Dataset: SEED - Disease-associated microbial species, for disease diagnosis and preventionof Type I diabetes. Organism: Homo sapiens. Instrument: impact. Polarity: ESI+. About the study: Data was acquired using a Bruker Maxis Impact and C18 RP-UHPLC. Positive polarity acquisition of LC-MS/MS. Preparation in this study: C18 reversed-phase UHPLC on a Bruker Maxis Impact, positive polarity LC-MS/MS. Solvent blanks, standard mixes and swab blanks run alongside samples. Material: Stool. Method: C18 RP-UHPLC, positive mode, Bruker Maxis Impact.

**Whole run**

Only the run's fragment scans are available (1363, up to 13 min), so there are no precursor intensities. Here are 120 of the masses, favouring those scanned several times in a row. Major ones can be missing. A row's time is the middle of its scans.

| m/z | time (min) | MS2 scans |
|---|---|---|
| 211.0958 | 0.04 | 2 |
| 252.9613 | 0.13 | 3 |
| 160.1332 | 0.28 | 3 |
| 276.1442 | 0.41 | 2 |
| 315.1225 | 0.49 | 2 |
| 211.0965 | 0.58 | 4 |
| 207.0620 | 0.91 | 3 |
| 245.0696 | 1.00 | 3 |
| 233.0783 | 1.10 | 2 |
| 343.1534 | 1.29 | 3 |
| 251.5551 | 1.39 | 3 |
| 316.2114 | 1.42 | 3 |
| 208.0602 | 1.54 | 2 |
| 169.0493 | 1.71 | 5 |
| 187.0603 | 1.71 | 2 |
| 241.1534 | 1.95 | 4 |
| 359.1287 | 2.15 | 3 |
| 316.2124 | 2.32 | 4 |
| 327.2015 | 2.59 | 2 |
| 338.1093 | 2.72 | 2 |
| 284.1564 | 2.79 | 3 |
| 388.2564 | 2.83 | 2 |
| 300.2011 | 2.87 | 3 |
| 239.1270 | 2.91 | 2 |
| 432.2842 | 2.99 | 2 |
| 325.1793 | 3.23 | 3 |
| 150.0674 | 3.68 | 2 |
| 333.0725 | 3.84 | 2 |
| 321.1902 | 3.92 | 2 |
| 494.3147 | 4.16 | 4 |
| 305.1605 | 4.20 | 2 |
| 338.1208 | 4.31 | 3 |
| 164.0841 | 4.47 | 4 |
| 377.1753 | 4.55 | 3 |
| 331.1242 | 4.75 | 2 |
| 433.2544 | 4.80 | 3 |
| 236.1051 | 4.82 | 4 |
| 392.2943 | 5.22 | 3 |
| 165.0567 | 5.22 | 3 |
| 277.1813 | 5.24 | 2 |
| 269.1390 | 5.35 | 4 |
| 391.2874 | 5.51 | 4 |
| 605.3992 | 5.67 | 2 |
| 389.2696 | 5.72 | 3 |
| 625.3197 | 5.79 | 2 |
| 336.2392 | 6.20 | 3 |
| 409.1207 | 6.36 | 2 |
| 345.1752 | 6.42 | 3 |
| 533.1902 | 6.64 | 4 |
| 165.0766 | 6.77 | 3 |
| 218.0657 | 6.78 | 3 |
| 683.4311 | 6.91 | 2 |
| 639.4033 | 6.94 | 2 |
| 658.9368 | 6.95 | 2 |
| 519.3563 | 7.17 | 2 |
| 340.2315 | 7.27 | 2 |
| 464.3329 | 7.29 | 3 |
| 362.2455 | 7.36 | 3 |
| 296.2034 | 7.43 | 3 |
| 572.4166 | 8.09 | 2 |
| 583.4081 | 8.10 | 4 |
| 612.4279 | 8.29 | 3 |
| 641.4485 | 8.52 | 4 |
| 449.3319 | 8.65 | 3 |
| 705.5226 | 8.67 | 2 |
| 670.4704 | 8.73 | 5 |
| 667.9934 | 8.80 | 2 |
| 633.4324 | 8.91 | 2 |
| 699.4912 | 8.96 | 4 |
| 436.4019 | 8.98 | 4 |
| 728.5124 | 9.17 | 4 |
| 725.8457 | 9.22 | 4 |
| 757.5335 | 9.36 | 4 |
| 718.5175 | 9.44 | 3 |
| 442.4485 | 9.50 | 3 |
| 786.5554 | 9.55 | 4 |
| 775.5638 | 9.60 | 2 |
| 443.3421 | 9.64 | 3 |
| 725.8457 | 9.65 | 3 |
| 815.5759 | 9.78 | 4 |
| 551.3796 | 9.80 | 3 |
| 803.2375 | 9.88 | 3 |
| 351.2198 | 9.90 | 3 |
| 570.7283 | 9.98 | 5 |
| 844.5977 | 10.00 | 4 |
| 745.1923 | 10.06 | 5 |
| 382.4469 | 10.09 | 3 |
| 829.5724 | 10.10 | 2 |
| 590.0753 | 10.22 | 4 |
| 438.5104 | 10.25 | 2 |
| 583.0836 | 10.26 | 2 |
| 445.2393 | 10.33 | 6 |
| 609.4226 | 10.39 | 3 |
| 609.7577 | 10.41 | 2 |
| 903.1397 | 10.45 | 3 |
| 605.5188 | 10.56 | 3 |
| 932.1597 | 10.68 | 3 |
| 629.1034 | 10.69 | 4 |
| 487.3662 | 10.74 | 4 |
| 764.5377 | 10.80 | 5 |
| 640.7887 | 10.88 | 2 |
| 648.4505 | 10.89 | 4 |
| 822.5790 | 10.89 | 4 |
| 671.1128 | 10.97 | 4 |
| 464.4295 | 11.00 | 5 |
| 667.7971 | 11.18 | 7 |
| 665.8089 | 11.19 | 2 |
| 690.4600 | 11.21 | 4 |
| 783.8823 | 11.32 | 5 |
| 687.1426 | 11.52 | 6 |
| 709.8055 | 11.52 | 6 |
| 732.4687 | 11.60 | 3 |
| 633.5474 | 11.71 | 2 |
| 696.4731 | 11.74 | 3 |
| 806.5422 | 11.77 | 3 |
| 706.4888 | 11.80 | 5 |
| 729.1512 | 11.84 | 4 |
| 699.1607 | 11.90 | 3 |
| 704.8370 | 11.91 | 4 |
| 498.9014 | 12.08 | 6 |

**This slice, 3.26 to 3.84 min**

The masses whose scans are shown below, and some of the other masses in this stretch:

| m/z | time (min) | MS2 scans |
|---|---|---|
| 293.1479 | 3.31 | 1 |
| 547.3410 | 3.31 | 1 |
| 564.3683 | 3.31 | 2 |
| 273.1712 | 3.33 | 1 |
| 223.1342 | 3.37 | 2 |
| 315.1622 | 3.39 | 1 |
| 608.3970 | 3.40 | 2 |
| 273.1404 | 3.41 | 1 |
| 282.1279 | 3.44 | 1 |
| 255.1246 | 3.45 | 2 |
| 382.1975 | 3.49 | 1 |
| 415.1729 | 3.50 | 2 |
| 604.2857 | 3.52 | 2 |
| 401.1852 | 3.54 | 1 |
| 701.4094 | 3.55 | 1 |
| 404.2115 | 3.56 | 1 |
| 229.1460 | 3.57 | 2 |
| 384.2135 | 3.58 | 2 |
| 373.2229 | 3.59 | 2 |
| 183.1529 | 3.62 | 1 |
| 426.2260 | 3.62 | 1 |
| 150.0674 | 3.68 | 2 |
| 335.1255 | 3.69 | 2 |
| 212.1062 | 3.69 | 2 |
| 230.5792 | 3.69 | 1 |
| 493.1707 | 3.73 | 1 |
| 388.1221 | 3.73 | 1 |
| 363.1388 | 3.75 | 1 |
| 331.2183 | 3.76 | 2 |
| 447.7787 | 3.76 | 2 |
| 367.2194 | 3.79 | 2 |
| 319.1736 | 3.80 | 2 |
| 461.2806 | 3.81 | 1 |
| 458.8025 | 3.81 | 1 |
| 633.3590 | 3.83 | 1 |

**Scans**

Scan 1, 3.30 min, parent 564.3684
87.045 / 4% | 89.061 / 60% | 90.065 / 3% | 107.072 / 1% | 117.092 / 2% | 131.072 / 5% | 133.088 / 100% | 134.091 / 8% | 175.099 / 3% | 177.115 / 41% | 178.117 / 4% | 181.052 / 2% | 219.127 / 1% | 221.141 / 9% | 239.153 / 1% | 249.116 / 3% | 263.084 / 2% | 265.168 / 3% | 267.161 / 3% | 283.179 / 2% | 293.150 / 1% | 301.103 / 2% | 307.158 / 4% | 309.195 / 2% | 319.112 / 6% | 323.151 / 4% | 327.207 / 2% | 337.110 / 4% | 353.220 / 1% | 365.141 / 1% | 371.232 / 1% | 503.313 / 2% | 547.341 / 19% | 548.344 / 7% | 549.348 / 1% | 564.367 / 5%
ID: Neutral losses: NH3 to 547.341. By mass alone: 89.061 C4H9O2+.

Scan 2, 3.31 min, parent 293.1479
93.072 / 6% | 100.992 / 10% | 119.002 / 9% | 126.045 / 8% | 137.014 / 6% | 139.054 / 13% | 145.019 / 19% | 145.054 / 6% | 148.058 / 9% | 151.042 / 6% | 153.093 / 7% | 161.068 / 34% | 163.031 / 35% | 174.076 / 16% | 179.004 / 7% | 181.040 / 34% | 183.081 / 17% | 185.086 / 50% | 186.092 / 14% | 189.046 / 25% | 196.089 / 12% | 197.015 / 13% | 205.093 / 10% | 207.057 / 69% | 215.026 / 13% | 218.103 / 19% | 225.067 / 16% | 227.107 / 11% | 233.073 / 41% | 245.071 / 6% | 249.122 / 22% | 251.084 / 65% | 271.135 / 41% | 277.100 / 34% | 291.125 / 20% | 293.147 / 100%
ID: Likely calcium adduct ion: CaC15H25O3+. Confidence 0.55.

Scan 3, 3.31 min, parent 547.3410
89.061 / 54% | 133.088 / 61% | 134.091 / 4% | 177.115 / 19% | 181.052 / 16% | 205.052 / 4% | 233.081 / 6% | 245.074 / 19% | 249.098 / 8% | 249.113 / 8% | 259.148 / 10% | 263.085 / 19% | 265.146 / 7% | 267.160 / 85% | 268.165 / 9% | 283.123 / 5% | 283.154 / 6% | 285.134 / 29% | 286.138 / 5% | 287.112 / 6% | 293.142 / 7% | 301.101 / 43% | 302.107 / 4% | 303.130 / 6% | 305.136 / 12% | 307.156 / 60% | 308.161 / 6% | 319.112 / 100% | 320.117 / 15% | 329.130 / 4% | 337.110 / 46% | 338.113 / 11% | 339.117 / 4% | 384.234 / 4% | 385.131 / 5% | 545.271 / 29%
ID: Tentative formulas, best first: C27H51N2O7S+ 0.12. By mass alone: 89.061 C4H9O2+.

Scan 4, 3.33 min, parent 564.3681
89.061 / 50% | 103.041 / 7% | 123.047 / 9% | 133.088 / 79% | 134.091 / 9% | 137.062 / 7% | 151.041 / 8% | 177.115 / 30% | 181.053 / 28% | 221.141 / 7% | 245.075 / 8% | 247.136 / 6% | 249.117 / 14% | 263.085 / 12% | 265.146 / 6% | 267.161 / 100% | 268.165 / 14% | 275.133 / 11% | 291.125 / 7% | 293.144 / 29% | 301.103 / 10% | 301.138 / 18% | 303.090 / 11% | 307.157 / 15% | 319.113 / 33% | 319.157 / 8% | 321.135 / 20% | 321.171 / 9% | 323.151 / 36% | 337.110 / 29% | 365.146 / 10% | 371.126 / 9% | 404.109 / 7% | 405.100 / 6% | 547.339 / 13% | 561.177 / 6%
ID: Neutral losses: NH3 to 547.339. By mass alone: 89.061 C4H9O2+.

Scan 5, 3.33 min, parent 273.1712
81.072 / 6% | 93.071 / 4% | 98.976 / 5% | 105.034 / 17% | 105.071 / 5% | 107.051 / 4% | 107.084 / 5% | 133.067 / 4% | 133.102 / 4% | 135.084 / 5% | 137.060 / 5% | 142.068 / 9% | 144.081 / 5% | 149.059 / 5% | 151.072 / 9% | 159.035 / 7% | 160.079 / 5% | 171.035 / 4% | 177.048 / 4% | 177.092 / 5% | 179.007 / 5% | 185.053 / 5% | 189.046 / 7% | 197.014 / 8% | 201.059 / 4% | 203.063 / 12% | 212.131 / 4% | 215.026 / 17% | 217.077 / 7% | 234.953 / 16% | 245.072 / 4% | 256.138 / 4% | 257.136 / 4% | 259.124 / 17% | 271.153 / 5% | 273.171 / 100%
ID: By mass alone: 93.071 C7H9+, 81.072 C6H9+.

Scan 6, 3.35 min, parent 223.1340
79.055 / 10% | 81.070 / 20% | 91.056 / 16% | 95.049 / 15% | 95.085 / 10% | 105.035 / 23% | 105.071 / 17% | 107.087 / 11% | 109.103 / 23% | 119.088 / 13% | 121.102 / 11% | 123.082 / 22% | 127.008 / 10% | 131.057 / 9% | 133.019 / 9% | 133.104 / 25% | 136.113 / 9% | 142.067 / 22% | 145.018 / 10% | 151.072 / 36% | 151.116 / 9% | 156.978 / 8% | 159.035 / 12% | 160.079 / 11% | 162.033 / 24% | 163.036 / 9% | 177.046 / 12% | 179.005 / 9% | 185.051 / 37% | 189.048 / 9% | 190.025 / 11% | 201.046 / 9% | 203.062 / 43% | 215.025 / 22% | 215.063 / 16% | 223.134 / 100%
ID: Ion formula probably C13H19O3+. A better scan would help confirm this. Much of the strong signal is not assigned to this ion.

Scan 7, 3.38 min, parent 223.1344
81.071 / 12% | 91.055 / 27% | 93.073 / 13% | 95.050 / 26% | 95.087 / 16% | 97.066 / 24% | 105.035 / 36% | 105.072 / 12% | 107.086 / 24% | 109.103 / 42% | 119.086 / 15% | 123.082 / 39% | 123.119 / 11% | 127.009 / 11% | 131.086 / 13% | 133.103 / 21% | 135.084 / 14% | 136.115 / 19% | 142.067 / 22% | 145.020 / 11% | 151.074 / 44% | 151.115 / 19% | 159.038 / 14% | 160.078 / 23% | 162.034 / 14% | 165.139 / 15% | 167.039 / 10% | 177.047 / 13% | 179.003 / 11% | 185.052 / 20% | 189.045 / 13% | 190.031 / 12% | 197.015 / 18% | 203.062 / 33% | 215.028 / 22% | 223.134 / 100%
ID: Ion formula probably C13H19O3+. A better scan would help confirm this. Much of the strong signal is not assigned to this ion.

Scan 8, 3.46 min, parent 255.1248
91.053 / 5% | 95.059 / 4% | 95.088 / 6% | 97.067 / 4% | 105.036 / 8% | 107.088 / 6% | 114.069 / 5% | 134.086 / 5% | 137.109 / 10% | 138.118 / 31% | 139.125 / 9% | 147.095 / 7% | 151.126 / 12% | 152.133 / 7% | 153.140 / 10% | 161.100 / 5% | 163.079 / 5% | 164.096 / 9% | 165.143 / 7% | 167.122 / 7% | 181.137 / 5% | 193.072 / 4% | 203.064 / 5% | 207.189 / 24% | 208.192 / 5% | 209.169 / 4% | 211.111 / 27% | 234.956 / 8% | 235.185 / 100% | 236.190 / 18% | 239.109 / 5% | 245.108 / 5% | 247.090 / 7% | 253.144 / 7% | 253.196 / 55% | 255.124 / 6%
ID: Ion formula probably C13H19O5+. A better scan would help confirm this. Much of the strong signal is not assigned to this ion.

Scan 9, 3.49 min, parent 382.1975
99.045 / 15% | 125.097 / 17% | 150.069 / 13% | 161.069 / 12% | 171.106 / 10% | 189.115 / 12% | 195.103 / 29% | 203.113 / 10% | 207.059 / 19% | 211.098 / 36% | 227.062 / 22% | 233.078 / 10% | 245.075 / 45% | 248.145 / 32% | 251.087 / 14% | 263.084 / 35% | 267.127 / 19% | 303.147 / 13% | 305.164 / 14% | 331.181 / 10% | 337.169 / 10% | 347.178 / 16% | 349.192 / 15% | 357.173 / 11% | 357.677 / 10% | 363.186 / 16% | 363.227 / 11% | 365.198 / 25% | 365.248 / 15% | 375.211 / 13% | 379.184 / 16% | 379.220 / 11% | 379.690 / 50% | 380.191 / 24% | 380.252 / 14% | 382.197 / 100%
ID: By mass alone: 99.045 C5H7O2+.

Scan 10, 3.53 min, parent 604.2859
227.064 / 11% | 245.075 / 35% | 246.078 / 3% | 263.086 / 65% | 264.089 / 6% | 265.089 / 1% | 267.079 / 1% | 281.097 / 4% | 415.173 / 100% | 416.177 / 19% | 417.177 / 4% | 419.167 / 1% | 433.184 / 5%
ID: Ion formula probably C30H42N3O10+. This ion alone may not settle the call. Confidence 0.51.
Peak assignments: 227.064 C9H11N2O5+ | 245.075 C9H13N2O6+

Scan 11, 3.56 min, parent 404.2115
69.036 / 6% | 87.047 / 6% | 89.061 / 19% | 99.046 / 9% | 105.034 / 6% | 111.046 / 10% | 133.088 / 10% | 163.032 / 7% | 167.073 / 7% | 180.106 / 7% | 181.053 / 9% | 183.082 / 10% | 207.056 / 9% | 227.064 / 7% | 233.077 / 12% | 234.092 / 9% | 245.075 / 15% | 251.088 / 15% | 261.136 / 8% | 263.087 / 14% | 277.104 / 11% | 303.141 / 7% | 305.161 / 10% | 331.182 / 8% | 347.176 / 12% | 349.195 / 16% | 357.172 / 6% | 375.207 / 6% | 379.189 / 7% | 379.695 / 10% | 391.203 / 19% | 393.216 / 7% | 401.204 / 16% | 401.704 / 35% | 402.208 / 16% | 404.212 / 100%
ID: By mass alone: 99.046 C5H7O2+, 89.061 C4H9O2+.

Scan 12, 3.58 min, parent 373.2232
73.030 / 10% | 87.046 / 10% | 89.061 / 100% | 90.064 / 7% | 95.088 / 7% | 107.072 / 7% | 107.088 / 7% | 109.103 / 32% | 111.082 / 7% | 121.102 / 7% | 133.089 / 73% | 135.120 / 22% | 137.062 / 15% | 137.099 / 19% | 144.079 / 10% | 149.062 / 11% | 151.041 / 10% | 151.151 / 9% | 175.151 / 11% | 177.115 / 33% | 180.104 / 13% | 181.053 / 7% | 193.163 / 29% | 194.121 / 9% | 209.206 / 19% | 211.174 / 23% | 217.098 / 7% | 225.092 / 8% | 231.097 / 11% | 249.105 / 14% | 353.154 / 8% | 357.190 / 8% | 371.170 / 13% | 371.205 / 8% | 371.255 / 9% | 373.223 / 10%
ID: Ion formula probably C19H33O7+. Much of the strong signal is not assigned to this ion.

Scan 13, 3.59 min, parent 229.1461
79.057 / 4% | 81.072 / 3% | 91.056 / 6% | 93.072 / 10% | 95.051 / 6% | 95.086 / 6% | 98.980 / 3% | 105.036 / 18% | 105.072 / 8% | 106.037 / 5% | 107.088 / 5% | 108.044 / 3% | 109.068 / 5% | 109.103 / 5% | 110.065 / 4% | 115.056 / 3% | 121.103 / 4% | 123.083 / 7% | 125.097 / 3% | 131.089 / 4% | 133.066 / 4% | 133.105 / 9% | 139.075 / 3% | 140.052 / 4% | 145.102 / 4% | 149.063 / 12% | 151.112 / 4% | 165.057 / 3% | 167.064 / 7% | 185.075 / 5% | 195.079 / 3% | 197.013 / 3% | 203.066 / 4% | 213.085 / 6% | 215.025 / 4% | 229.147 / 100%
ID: By mass alone: 121.103 C9H13+, 95.086 C7H11+, 93.072 C7H9+, 81.072 C6H9+.

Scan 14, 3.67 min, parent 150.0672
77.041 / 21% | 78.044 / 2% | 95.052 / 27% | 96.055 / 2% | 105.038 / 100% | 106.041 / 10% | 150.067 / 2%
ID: C7H8N3O+; most likely C7H7N3O as [M+H]+. No structure assigned. Much of the strong signal is not assigned to this ion.

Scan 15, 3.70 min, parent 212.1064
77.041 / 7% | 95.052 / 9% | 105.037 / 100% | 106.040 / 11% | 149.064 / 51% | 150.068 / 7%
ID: Tentative formulas, best first: C6H18N3O3S+ 0.55. Top candidate: [M+H]+ of C6H17N3O3S. Assuming C6H18N3O3S+: peaks explained: 105.037 C4H9OS+, 77.041 C3H9S+.

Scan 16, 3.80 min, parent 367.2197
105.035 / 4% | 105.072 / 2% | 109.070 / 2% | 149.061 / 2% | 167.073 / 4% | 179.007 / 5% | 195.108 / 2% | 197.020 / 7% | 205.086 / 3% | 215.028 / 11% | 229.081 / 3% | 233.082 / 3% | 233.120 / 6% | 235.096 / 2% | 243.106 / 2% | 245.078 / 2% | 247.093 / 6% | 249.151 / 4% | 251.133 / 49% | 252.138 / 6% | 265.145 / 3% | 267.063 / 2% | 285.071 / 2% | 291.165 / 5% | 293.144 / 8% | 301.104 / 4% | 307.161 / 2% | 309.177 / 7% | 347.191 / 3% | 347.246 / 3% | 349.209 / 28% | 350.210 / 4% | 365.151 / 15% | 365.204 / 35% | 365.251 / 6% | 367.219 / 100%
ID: Tentative formulas, best first: C19H31N2O5+ 0.12. Neutral losses: H2O to 349.209.

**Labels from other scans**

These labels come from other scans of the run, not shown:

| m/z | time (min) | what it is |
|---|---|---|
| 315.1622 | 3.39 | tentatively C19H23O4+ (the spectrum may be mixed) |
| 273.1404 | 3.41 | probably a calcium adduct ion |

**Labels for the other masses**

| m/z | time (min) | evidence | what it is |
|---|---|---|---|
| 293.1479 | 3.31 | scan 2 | probably a calcium adduct ion |
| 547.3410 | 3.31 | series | likely an ethoxylated polymer, in a series with steps of C2H4O |
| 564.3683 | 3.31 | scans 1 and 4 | unknown |
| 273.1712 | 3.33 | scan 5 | unknown |
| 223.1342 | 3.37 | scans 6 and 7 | tentatively C13H19O3+ (the spectrum may be mixed) |
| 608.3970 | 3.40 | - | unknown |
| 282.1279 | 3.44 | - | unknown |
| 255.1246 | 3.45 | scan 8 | tentatively C13H19O5+ (the spectrum may be mixed) |
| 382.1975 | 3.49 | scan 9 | unknown |
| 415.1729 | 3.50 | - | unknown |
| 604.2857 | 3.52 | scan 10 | tentatively C30H42N3O10+ |
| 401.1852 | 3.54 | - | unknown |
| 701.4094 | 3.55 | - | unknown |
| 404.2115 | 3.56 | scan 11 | unknown |
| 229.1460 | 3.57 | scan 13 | unknown |
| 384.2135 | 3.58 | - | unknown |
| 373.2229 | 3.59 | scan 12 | tentatively C19H33O7+ (the spectrum may be mixed) |
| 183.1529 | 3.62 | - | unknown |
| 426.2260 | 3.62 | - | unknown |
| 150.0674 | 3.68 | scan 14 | probably C7H7N3O [M+H]+ (the spectrum may be mixed) |
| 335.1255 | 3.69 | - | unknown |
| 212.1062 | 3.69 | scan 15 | unknown |
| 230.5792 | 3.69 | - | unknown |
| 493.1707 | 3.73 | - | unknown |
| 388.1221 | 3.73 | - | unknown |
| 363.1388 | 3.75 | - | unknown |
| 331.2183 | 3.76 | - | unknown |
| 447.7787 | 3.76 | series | likely an ethoxylated polymer, in a series with steps of C2H4O |
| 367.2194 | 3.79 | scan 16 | unknown |
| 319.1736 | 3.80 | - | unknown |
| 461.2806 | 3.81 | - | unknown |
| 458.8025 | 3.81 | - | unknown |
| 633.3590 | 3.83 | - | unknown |